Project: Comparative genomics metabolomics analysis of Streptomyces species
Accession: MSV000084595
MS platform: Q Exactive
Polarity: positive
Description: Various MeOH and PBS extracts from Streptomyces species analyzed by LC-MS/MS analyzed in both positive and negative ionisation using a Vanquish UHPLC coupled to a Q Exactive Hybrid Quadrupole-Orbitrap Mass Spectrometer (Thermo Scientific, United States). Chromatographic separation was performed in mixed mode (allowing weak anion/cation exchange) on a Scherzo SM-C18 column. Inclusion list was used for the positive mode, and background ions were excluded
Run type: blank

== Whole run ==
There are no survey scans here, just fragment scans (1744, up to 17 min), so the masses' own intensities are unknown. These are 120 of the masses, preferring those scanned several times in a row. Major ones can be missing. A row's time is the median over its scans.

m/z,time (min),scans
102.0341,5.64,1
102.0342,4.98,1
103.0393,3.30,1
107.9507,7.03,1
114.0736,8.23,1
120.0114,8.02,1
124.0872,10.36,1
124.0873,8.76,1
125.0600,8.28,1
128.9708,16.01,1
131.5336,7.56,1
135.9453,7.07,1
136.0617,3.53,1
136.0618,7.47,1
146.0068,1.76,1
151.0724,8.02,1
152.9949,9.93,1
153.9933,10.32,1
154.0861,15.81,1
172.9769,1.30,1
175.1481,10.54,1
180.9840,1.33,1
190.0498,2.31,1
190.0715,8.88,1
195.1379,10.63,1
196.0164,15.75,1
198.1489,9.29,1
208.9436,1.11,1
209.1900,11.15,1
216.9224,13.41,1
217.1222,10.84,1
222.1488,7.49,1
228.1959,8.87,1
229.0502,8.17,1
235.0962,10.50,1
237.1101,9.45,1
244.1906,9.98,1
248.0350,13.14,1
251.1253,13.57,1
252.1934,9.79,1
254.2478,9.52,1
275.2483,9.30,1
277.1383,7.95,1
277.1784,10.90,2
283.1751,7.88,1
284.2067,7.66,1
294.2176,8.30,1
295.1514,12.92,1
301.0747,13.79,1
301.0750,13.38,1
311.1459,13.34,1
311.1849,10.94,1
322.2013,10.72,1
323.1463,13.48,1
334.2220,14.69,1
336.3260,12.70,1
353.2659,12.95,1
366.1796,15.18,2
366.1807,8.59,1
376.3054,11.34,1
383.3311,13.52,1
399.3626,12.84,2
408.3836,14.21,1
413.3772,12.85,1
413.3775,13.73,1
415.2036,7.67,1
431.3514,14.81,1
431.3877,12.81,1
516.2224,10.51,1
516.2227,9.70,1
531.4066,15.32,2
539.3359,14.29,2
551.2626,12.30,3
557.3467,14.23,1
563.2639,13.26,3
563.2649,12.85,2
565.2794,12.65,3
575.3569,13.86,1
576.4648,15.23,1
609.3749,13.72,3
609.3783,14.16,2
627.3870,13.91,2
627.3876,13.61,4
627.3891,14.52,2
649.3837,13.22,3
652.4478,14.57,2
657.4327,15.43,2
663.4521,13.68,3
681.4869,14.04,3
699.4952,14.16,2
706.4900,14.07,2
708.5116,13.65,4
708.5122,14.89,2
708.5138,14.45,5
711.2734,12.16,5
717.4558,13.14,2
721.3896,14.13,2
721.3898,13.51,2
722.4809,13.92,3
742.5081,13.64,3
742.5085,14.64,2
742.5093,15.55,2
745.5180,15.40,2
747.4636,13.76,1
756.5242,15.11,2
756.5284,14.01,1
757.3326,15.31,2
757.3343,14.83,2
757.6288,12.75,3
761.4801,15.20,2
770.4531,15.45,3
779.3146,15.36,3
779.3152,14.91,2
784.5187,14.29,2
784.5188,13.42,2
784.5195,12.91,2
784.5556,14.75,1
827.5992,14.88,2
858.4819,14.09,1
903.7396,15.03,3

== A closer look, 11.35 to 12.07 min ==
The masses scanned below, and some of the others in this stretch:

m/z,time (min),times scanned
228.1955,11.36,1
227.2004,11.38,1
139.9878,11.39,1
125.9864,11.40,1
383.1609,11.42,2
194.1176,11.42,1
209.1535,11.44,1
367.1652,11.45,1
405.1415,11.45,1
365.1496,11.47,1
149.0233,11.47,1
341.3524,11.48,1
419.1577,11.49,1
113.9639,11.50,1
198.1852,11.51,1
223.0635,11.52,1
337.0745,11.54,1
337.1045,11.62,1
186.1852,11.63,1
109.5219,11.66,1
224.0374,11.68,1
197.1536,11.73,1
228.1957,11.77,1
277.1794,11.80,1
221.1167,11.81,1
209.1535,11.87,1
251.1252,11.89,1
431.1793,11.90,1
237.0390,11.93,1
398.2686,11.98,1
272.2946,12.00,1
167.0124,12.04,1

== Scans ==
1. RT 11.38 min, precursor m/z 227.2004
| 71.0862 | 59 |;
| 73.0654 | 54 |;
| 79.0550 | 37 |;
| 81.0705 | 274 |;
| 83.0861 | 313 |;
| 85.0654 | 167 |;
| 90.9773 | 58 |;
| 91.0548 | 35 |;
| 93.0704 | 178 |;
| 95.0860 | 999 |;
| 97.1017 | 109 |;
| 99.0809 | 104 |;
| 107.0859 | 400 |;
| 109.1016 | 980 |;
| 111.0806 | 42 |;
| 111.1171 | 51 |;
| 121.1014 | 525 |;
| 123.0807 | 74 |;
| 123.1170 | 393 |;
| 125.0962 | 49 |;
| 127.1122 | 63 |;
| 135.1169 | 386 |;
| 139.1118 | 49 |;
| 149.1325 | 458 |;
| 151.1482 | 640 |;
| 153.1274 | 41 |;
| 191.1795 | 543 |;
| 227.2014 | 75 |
Ion formula C14H27O2+; adduct and structure open.
Annotated peaks:
227.2014 = precursor
191.1795 = C14H23+ (2 H2O lost)
153.1274 = C10H17O+ (C4H10O lost)
151.1482 = C11H19+ (C3H8O2 lost)
149.1325 = C11H17+
139.1118 = C9H15O+ (C5H12O lost)
127.1122 = C8H15O+ (C6H12O lost)
125.0962 = C8H13O+ (C6H14O lost)
123.1170 = C9H15+ (C5H12O2 lost)
123.0807 = C8H11O+
121.1014 = C9H13+
111.1171 = C8H15+ (C6H12O2 lost)
111.0806 = C7H11O+ (C7H16O lost)
109.1016 = C8H13+ (C6H14O2 lost)
107.0859 = C8H11+
99.0809 = C6H11O+ (C8H16O lost)
97.1017 = C7H13+ (C7H14O2 lost)
95.0860 = C7H11+ (C7H16O2 lost)
93.0704 = C7H9+
85.0654 = C5H9O+ (C9H18O lost)
83.0861 = C6H11+ (C8H16O2 lost)
81.0705 = C6H9+ (C8H18O2 lost)
73.0654 = C4H9O+ (C10H18O lost)
71.0862 = C5H11+ (C9H16O2 lost)

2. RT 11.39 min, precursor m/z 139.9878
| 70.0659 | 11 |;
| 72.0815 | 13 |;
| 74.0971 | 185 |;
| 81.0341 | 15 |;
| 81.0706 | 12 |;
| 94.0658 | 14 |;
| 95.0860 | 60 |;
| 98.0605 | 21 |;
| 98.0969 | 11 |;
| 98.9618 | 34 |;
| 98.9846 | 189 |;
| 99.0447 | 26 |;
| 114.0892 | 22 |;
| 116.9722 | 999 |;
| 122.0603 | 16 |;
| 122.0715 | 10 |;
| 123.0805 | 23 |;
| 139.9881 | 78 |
Reads as inorganic or metal-containing ion.

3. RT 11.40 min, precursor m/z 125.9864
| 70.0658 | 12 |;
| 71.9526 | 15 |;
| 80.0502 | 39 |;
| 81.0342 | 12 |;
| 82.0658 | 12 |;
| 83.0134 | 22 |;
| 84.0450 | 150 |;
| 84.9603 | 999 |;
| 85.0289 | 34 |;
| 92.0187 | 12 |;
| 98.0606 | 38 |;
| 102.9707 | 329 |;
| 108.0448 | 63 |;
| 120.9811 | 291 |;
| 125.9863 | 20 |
Likely calcium adduct ion: CaC3H4NO2+.

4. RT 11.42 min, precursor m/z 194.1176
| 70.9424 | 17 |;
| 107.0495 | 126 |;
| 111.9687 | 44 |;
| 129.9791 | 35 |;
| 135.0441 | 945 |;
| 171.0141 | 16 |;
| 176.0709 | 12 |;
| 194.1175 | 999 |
[M]+ of C11H16NO2; a weak lead is (4-carboxyphenyl)methyl-trimethylazanium, C[N+](C)(C)Cc1ccc(C(=O)O)cc1 or something close to it.
Annotated peaks:
194.1175 = precursor
135.0441 = C8H7O2+ (C3H9N lost)
107.0495 = C7H7O+ (C4H9NO lost)
Possible structures for C11H16NO2 [M]+ (probability):
(4-carboxyphenyl)methyl-trimethylazanium, C[N+](C)(C)Cc1ccc(C(=O)O)cc1 (0.49)
(3-carboxyphenyl)methyl-trimethylazanium, C[N+](C)(C)Cc1cccc(C(=O)O)c1 (0.06)
something else (0.45)

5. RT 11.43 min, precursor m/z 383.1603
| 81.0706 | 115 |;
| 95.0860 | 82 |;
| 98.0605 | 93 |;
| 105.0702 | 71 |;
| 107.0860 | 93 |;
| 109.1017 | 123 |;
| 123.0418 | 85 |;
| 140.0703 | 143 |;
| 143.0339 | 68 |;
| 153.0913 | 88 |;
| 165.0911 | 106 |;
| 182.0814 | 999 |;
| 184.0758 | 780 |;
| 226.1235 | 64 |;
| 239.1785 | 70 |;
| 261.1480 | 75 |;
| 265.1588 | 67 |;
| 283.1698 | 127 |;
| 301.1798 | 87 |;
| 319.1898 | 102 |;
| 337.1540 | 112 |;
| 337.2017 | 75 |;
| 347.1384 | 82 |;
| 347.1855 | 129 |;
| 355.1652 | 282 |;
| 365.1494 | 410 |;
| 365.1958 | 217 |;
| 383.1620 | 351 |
Candidate ion formulas, none certain: C21H23N2O5+, score 0.88. Top candidate: [M+H]+ of C21H22N2O5. Under C21H23N2O5+: assigned product ions: 365.1494 C21H21N2O4+, 355.1652 C20H23N2O4+, 283.1698 C19H23O2+, 265.1588 C19H21O+, 226.1235 C15H16NO+, 184.0758 C12H10NO+, 182.0814 C9H12NO3+, 165.0911 C10H13O2+, 153.0913 C9H13O2+, 143.0339 C6H7O4+, 140.0703 C7H10NO2+, 109.1017 C8H13+, 107.0860 C8H11+, 105.0702 C8H9+, 98.0605 C5H8NO+, 95.0860 C7H11+, 81.0706 C6H9+.

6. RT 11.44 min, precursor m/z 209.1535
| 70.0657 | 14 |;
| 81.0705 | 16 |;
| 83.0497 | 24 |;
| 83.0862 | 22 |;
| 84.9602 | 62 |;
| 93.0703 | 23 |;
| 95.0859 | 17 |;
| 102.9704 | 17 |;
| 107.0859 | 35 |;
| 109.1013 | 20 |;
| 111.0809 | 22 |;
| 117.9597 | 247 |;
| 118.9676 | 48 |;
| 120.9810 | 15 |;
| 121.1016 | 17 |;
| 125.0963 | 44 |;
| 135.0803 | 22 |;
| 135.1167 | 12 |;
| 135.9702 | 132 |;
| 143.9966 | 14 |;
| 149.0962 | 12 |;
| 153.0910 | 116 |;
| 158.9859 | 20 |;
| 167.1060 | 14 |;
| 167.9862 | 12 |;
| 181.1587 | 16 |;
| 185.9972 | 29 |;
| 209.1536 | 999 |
Ion C13H21O2+, likely [M+H]+ of C13H20O2; structure open.

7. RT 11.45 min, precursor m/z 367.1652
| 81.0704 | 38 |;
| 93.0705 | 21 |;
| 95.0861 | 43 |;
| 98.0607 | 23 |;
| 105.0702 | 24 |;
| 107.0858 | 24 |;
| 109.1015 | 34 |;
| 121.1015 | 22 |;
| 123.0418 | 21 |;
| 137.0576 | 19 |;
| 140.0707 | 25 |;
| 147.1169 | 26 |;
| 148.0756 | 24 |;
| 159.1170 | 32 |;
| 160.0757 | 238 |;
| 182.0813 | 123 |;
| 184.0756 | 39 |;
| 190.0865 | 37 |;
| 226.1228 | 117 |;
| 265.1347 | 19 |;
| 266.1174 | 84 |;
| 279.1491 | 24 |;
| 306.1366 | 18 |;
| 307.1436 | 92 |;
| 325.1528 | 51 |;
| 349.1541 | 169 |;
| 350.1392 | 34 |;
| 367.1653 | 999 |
Best ion formula, uncertain: C21H23N2O4+. May be an in-source fragment.
Annotated peaks:
367.1653 = precursor
350.1392 = C21H20NO4+ (NH3 lost)
279.1491 = C18H19N2O+ (C3H4O3 lost)
266.1174 = C17H16NO2+ (C4H7NO2 lost)
265.1347 = C17H17N2O+ (C4H6O3 lost)
226.1228 = C15H16NO+ (C6H7NO3 lost)
190.0865 = C11H12NO2+ (C10H11NO2 lost)
184.0756 = C12H10NO+ (C9H13NO3 lost)
182.0813 = C9H12NO3+ (C12H11NO lost)
160.0757 = C10H10NO+
159.1170 = C12H15+
148.0756 = C9H10NO+
147.1169 = C11H15+
140.0707 = C7H10NO2+
121.1015 = C9H13+
109.1015 = C8H13+
107.0858 = C8H11+
105.0702 = C8H9+
98.0607 = C5H8NO+
95.0861 = C7H11+
93.0705 = C7H9+
81.0704 = C6H9+

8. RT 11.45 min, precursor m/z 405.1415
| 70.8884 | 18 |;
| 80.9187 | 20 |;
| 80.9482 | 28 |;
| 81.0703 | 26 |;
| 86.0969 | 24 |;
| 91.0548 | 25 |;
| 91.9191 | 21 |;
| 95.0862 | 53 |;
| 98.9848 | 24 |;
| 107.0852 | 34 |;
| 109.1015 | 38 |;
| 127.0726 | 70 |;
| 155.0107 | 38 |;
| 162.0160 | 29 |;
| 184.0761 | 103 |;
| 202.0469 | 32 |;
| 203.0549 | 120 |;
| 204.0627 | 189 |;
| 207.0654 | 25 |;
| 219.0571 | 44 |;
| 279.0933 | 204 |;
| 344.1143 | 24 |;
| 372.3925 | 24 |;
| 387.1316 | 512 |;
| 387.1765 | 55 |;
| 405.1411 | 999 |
Ion C21H22N2NaO5+, likely [M+Na]+ of C21H22N2O5; structure open. This ion alone may not settle the call.
Annotated peaks:
405.1411 = precursor
387.1316 = C21H20N2NaO4+ (H2O lost)
207.0654 = C11H11O4+ (C10H11N2NaO lost)
204.0627 = C9H11NNaO3+
203.0549 = C9H10NNaO3+•
184.0761 = C12H10NO+
162.0160 = C6H5NNaO3+
127.0726 = C5H12NaO2+
109.1015 = C8H13+
107.0852 = C8H11+
95.0862 = C7H11+
91.0548 = C7H7+
86.0969 = C5H12N+
81.0703 = C6H9+

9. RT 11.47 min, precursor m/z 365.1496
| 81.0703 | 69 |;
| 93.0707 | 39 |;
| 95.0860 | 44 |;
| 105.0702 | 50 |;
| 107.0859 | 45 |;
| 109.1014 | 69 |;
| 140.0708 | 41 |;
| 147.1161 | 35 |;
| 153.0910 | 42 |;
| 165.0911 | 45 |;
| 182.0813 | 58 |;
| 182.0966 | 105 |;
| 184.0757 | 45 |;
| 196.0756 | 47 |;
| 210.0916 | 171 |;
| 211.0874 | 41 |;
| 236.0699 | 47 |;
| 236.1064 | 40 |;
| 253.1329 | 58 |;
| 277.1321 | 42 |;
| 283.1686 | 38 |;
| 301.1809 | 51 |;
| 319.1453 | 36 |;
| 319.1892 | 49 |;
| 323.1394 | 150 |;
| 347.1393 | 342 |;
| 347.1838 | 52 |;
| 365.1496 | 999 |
Ion formula C21H21N2O4+; adduct and structure open.
Annotated peaks:
365.1496 = precursor
347.1393 = C21H19N2O3+ (H2O lost)
323.1394 = C19H19N2O3+ (C2H2O lost)
319.1453 = C20H19N2O2+ (CH2O2 lost)
211.0874 = C13H11N2O+ (C8H10O3 lost)
210.0916 = C14H12NO+ (C7H9NO3 lost)
196.0756 = C13H10NO+ (C8H11NO3 lost)
184.0757 = C12H10NO+ (C9H11NO3 lost)
182.0966 = C13H12N+ (C8H9NO4 lost)
182.0813 = C9H12NO3+ (C12H9NO lost)
165.0911 = C10H13O2+
153.0910 = C9H13O2+
147.1161 = C11H15+
140.0708 = C7H10NO2+
109.1014 = C8H13+
107.0859 = C8H11+
105.0702 = C8H9+
95.0860 = C7H11+
93.0707 = C7H9+
81.0703 = C6H9+

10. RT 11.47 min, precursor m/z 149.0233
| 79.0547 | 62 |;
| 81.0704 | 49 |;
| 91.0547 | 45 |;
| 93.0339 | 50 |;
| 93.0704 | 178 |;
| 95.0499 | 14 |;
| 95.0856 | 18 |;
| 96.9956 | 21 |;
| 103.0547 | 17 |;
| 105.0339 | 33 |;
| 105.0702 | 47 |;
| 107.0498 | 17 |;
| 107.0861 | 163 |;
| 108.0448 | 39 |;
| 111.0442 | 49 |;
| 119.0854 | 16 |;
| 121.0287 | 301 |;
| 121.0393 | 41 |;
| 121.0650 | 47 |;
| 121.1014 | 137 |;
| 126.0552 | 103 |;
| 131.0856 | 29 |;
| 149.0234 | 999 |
Ion formula C8H5O3+; adduct and structure open.

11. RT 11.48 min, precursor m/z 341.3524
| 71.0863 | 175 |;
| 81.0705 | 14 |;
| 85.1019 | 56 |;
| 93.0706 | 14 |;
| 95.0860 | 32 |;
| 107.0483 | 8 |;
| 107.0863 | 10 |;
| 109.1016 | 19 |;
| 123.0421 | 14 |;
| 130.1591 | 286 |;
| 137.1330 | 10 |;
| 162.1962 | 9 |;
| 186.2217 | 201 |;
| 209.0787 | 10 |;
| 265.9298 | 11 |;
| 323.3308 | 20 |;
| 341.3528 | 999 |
[M+H]+ of C21H44N2O; probably 1-dodecyl-3-octylurea, CCCCCCCCCCCCNC(=O)NCCCCCCCC or a near isomer.
Annotated peaks:
341.3528 = precursor
186.2217 = C12H28N+ (C9H17NO lost)
130.1591 = C8H20N+
109.1016 = C8H13+
95.0860 = C7H11+
93.0706 = C7H9+
85.1019 = C6H13+
81.0705 = C6H9+
71.0863 = C5H11+

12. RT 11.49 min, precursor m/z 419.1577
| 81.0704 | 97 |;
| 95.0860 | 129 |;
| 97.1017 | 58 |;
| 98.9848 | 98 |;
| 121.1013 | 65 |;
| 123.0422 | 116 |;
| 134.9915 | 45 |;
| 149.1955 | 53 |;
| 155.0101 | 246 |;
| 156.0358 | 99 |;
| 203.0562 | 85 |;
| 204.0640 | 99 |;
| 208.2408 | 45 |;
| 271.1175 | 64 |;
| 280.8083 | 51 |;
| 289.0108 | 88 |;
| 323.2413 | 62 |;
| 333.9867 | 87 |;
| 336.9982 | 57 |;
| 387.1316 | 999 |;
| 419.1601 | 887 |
Best ion formula, uncertain: C22H24N2NaO5+.
Annotated peaks:
419.1601 = precursor
387.1316 = C21H20N2NaO4+ (CH4O lost)
204.0640 = C9H11NNaO3+
123.0422 = C5H8NaO2+
121.1013 = C9H13+
97.1017 = C7H13+
95.0860 = C7H11+
81.0704 = C6H9+

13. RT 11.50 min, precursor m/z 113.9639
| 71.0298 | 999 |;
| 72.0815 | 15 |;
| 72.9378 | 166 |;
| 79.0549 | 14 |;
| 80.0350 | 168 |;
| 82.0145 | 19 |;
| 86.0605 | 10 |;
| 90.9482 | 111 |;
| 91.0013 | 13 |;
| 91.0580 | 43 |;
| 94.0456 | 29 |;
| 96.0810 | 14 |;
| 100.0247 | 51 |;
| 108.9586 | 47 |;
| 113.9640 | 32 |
Likely iron adduct ion: FeC2H4NO+. This scan alone may not settle the call.

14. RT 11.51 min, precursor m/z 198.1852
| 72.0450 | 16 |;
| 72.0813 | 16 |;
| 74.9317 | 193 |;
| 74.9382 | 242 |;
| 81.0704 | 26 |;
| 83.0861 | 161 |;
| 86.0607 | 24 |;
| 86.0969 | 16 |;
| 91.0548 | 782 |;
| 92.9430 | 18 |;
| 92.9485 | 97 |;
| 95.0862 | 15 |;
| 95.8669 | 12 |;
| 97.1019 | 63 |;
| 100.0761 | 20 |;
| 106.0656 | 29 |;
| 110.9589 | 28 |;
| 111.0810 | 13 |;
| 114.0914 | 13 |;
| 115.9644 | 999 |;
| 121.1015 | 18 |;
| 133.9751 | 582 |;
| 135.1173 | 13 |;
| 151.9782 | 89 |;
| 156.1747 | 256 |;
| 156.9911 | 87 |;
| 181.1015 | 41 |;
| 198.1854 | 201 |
Ion formula C12H24NO+; adduct and structure open. This scan alone may not settle the call. Much of the strong signal is not assigned to this ion.

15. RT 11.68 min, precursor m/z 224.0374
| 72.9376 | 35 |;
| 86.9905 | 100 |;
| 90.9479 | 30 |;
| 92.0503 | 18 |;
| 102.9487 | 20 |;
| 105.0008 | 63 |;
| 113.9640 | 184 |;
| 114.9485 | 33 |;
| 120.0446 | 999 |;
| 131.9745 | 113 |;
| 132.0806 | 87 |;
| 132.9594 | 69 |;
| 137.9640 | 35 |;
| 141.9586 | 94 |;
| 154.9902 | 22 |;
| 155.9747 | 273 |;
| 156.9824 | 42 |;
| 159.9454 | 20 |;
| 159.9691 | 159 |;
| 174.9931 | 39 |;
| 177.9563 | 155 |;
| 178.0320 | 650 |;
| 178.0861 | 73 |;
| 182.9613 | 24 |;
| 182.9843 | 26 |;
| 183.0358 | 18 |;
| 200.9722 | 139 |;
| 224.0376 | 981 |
C10H9NO3S, seen as [M+H]+; assigned to Dihydroaeruginoic acid, O=C(O)C1CSC(c2ccccc2O)=N1. Class: Carboxylic acids and derivatives.
Annotated peaks:
224.0376 = precursor
178.0320 = C9H8NOS+ (CH2O2 lost)
132.0806 = C9H10N+ (CO3S lost)
131.9745 = C3H2NO3S+ (C7H8 lost)
120.0446 = C7H6NO+ (C3H4O2S lost)
113.9640 = C3NO2S+ (C7H10O lost)
105.0008 = C3H5O2S+ (C7H5NO lost)
86.9905 = C3H3OS+ (C7H7NO2 lost)
Possible structures for C10H9NO3S [M+H]+ (probability):
Dihydroaeruginoic acid, O=C(O)C1CSC(c2ccccc2O)=N1 (0.90)
something else (0.10)

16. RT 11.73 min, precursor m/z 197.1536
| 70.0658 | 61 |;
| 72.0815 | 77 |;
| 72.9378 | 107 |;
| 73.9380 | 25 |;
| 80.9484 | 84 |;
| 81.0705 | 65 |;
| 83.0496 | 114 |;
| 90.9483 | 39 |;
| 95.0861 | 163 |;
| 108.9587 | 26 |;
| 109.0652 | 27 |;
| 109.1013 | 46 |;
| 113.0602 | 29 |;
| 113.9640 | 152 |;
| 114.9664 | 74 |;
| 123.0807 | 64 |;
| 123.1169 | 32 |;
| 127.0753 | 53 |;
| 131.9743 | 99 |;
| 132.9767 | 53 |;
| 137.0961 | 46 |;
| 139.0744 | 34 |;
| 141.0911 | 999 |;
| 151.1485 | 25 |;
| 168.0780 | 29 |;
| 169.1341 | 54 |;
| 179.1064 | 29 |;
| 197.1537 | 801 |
Ion C12H21O2+, likely [M+H]+ of C12H20O2; structure open.
Annotated peaks:
197.1537 = precursor
141.0911 = C8H13O2+ (C4H8 lost)
137.0961 = C9H13O+ (C3H8O lost)
127.0753 = C7H11O2+ (C5H10 lost)
123.0807 = C8H11O+ (C4H10O lost)
109.1013 = C8H13+ (C4H8O2 lost)
95.0861 = C7H11+ (C5H10O2 lost)
83.0496 = C5H7O+ (C7H14O lost)
81.0705 = C6H9+ (C6H12O2 lost)

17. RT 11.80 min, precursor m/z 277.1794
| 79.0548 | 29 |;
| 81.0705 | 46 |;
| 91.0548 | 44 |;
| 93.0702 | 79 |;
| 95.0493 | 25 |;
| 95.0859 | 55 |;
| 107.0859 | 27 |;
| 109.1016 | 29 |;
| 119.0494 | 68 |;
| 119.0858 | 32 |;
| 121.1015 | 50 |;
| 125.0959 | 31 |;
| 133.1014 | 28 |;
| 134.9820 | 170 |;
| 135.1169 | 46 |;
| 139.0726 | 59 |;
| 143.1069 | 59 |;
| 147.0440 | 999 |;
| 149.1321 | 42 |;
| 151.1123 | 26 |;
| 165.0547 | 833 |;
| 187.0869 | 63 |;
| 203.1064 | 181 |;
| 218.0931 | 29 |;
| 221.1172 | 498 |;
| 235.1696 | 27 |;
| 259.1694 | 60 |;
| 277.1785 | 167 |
Ion formula C17H25O3+; adduct and structure open.
Annotated peaks:
277.1785 = precursor
259.1694 = C17H23O2+ (H2O lost)
221.1172 = C13H17O3+ (C4H8 lost)
203.1064 = C13H15O2+ (C4H10O lost)
165.0547 = C9H9O3+ (C8H16 lost)
149.1321 = C11H17+ (C6H8O3 lost)
147.0440 = C9H7O2+ (C8H18O lost)
143.1069 = C8H15O2+ (C9H10O lost)
135.1169 = C10H15+ (C7H10O3 lost)
121.1015 = C9H13+ (C8H12O3 lost)
119.0494 = C8H7O+ (C9H18O2 lost)
95.0859 = C7H11+ (C10H14O3 lost)
93.0702 = C7H9+ (C10H16O3 lost)
91.0548 = C7H7+ (C10H18O3 lost)
81.0705 = C6H9+ (C11H16O3 lost)

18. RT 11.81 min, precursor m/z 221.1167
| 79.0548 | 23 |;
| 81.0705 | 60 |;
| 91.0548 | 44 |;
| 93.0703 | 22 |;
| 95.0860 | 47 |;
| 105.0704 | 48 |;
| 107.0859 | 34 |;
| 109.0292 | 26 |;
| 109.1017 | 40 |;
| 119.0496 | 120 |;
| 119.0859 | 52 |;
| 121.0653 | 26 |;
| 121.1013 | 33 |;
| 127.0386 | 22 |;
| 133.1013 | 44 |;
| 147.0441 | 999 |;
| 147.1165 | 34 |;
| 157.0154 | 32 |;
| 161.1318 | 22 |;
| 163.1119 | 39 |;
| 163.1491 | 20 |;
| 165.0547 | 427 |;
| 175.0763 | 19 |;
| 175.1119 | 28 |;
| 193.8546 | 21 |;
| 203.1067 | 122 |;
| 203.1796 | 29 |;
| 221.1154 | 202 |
Ion formula C13H17O3+; adduct and structure open.
Annotated peaks:
221.1154 = precursor
203.1067 = C13H15O2+ (H2O lost)
165.0547 = C9H9O3+ (C4H8 lost)
147.0441 = C9H7O2+ (C4H10O lost)
133.1013 = C10H13+ (C3H4O3 lost)
119.0859 = C9H11+ (C4H6O3 lost)
119.0496 = C8H7O+ (C5H10O2 lost)
109.1017 = C8H13+ (C5H4O3 lost)
105.0704 = C8H9+ (C5H8O3 lost)
95.0860 = C7H11+ (C6H6O3 lost)
91.0548 = C7H7+ (C6H10O3 lost)
81.0705 = C6H9+ (C7H8O3 lost)

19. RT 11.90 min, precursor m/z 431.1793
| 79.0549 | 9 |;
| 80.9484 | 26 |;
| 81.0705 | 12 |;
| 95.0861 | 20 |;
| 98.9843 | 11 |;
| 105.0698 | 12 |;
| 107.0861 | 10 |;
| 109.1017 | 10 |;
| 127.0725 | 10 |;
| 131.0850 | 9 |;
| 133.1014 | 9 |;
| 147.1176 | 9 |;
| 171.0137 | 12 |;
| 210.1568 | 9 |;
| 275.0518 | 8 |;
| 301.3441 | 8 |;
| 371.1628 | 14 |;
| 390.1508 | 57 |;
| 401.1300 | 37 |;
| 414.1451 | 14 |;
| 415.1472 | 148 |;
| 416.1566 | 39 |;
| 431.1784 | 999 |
Small ions: 133.1014 C10H13+, 109.1017 C8H13+, 107.0861 C8H11+, 105.0698 C8H9+, 95.0861 C7H11+.

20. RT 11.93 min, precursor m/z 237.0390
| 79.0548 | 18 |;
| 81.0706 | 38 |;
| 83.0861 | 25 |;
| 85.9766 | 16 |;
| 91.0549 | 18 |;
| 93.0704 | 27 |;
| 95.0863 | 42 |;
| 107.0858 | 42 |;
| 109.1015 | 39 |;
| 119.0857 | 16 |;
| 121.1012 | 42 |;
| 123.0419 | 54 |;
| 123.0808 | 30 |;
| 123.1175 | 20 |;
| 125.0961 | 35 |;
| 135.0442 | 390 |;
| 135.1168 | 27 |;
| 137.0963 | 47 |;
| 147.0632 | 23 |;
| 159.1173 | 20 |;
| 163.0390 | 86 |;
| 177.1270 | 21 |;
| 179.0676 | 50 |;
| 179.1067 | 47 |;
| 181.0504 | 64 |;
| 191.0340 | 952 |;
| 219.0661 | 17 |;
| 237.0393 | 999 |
[M+H]+ of C11H8O6; a weak lead is 6-Methoxy-8-hydroxyisocoumarin-3-carboxylic acid, COc1cc(O)c2c(=O)oc(C(=O)O)cc2c1 or something close to it.
Annotated peaks:
237.0393 = precursor
191.0340 = C10H7O4+ (CH2O2 lost)
181.0504 = C9H9O4+ (C2O2 lost)
163.0390 = C9H7O3+ (C2H2O3 lost)
135.0442 = C8H7O2+ (C3H2O4 lost)
Possible structures for C11H8O6 [M+H]+ (probability):
6-Methoxy-8-hydroxyisocoumarin-3-carboxylic acid, COc1cc(O)c2c(=O)oc(C(=O)O)cc2c1 (0.22)
something else (0.78)

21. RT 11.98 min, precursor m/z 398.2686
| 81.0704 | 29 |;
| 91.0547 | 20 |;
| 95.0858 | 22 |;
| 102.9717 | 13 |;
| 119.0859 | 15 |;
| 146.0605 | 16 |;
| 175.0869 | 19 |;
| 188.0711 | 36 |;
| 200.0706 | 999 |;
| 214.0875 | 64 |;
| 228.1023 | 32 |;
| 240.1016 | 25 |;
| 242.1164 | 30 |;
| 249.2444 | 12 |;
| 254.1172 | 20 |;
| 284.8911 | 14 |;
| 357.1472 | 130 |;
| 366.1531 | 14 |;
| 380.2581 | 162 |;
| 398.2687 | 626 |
Ion C25H36NO3+, likely [M+H]+ of C25H35NO3; structure open.
Annotated peaks:
398.2687 = precursor
380.2581 = C25H34NO2+ (H2O lost)
214.0875 = C13H12NO2+ (C12H24O lost)
200.0706 = C12H10NO2+ (C13H26O lost)

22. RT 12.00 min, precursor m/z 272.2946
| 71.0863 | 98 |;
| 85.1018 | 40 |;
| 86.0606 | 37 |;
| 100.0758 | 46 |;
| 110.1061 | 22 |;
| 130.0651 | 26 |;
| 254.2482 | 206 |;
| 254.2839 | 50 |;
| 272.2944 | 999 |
Ion C17H38NO+, likely [M+H]+ of C17H37NO; structure open.

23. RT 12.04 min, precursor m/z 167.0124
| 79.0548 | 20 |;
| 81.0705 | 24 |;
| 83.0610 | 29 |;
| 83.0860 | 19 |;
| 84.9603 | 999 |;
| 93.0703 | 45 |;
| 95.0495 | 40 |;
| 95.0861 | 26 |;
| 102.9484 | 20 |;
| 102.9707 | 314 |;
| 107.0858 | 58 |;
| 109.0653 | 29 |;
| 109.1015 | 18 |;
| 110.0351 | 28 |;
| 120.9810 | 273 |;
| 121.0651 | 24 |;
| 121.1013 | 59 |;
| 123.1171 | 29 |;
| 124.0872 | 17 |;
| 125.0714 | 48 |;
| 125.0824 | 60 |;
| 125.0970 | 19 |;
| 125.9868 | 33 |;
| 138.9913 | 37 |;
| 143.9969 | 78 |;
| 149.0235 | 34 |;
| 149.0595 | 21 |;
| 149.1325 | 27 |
Reads as inorganic or metal-containing ion.

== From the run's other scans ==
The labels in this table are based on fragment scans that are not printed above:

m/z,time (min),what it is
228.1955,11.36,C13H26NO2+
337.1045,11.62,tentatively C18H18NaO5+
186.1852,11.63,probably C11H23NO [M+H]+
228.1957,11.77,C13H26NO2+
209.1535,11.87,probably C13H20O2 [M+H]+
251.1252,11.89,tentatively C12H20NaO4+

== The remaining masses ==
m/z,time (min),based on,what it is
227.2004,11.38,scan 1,C14H27O2+
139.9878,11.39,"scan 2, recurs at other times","probably an inorganic or metal-containing ion (perhaps background, or a peak's tail)"
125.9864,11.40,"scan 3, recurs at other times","probably a calcium adduct ion (perhaps background, or a peak's tail)"
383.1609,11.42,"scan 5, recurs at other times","not assigned (perhaps background, or a peak's tail)"
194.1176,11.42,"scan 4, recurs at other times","tentatively (4-carboxyphenyl)methyl-trimethylazanium or an isomer, C11H16NO2 [M]+, usually a lab contaminant (perhaps background, or a peak's tail)"
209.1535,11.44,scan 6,probably C13H20O2 [M+H]+
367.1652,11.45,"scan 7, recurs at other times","tentatively C21H23N2O4+ (perhaps background, or a peak's tail)"
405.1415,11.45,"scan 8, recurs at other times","probably C21H22N2O5 [M+Na]+ (perhaps background, or a peak's tail)"
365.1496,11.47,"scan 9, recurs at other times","C21H21N2O4+ (perhaps background, or a peak's tail)"
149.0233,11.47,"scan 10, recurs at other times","probably C8H5O3+ (perhaps background, or a peak's tail)"
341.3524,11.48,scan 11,"likely 1-dodecyl-3-octylurea or an isomer, C21H44N2O [M+H]+, usually a lab contaminant"
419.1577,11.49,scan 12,tentatively C22H24N2NaO5+
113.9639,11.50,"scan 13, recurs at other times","probably an iron adduct ion (perhaps background, or a peak's tail)"
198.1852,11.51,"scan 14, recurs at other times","probably C12H24NO+ (the spectrum may be mixed) (perhaps background, or a peak's tail)"
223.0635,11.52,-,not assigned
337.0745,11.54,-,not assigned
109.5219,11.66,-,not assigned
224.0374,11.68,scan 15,"Dihydroaeruginoic acid, C10H9NO3S [M+H]+"
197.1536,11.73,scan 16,probably C12H20O2 [M+H]+
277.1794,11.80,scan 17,C17H25O3+
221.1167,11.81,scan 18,C13H17O3+
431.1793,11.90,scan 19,not assigned
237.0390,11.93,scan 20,"tentatively 6-Methoxy-8-hydroxyisocoumarin-3-carboxylic acid or an isomer, C11H8O6 [M+H]+"
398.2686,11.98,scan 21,probably C25H35NO3 [M+H]+
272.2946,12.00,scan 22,probably C17H37NO [M+H]+
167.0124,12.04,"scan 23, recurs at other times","probably an inorganic or metal-containing ion (perhaps background, or a peak's tail)"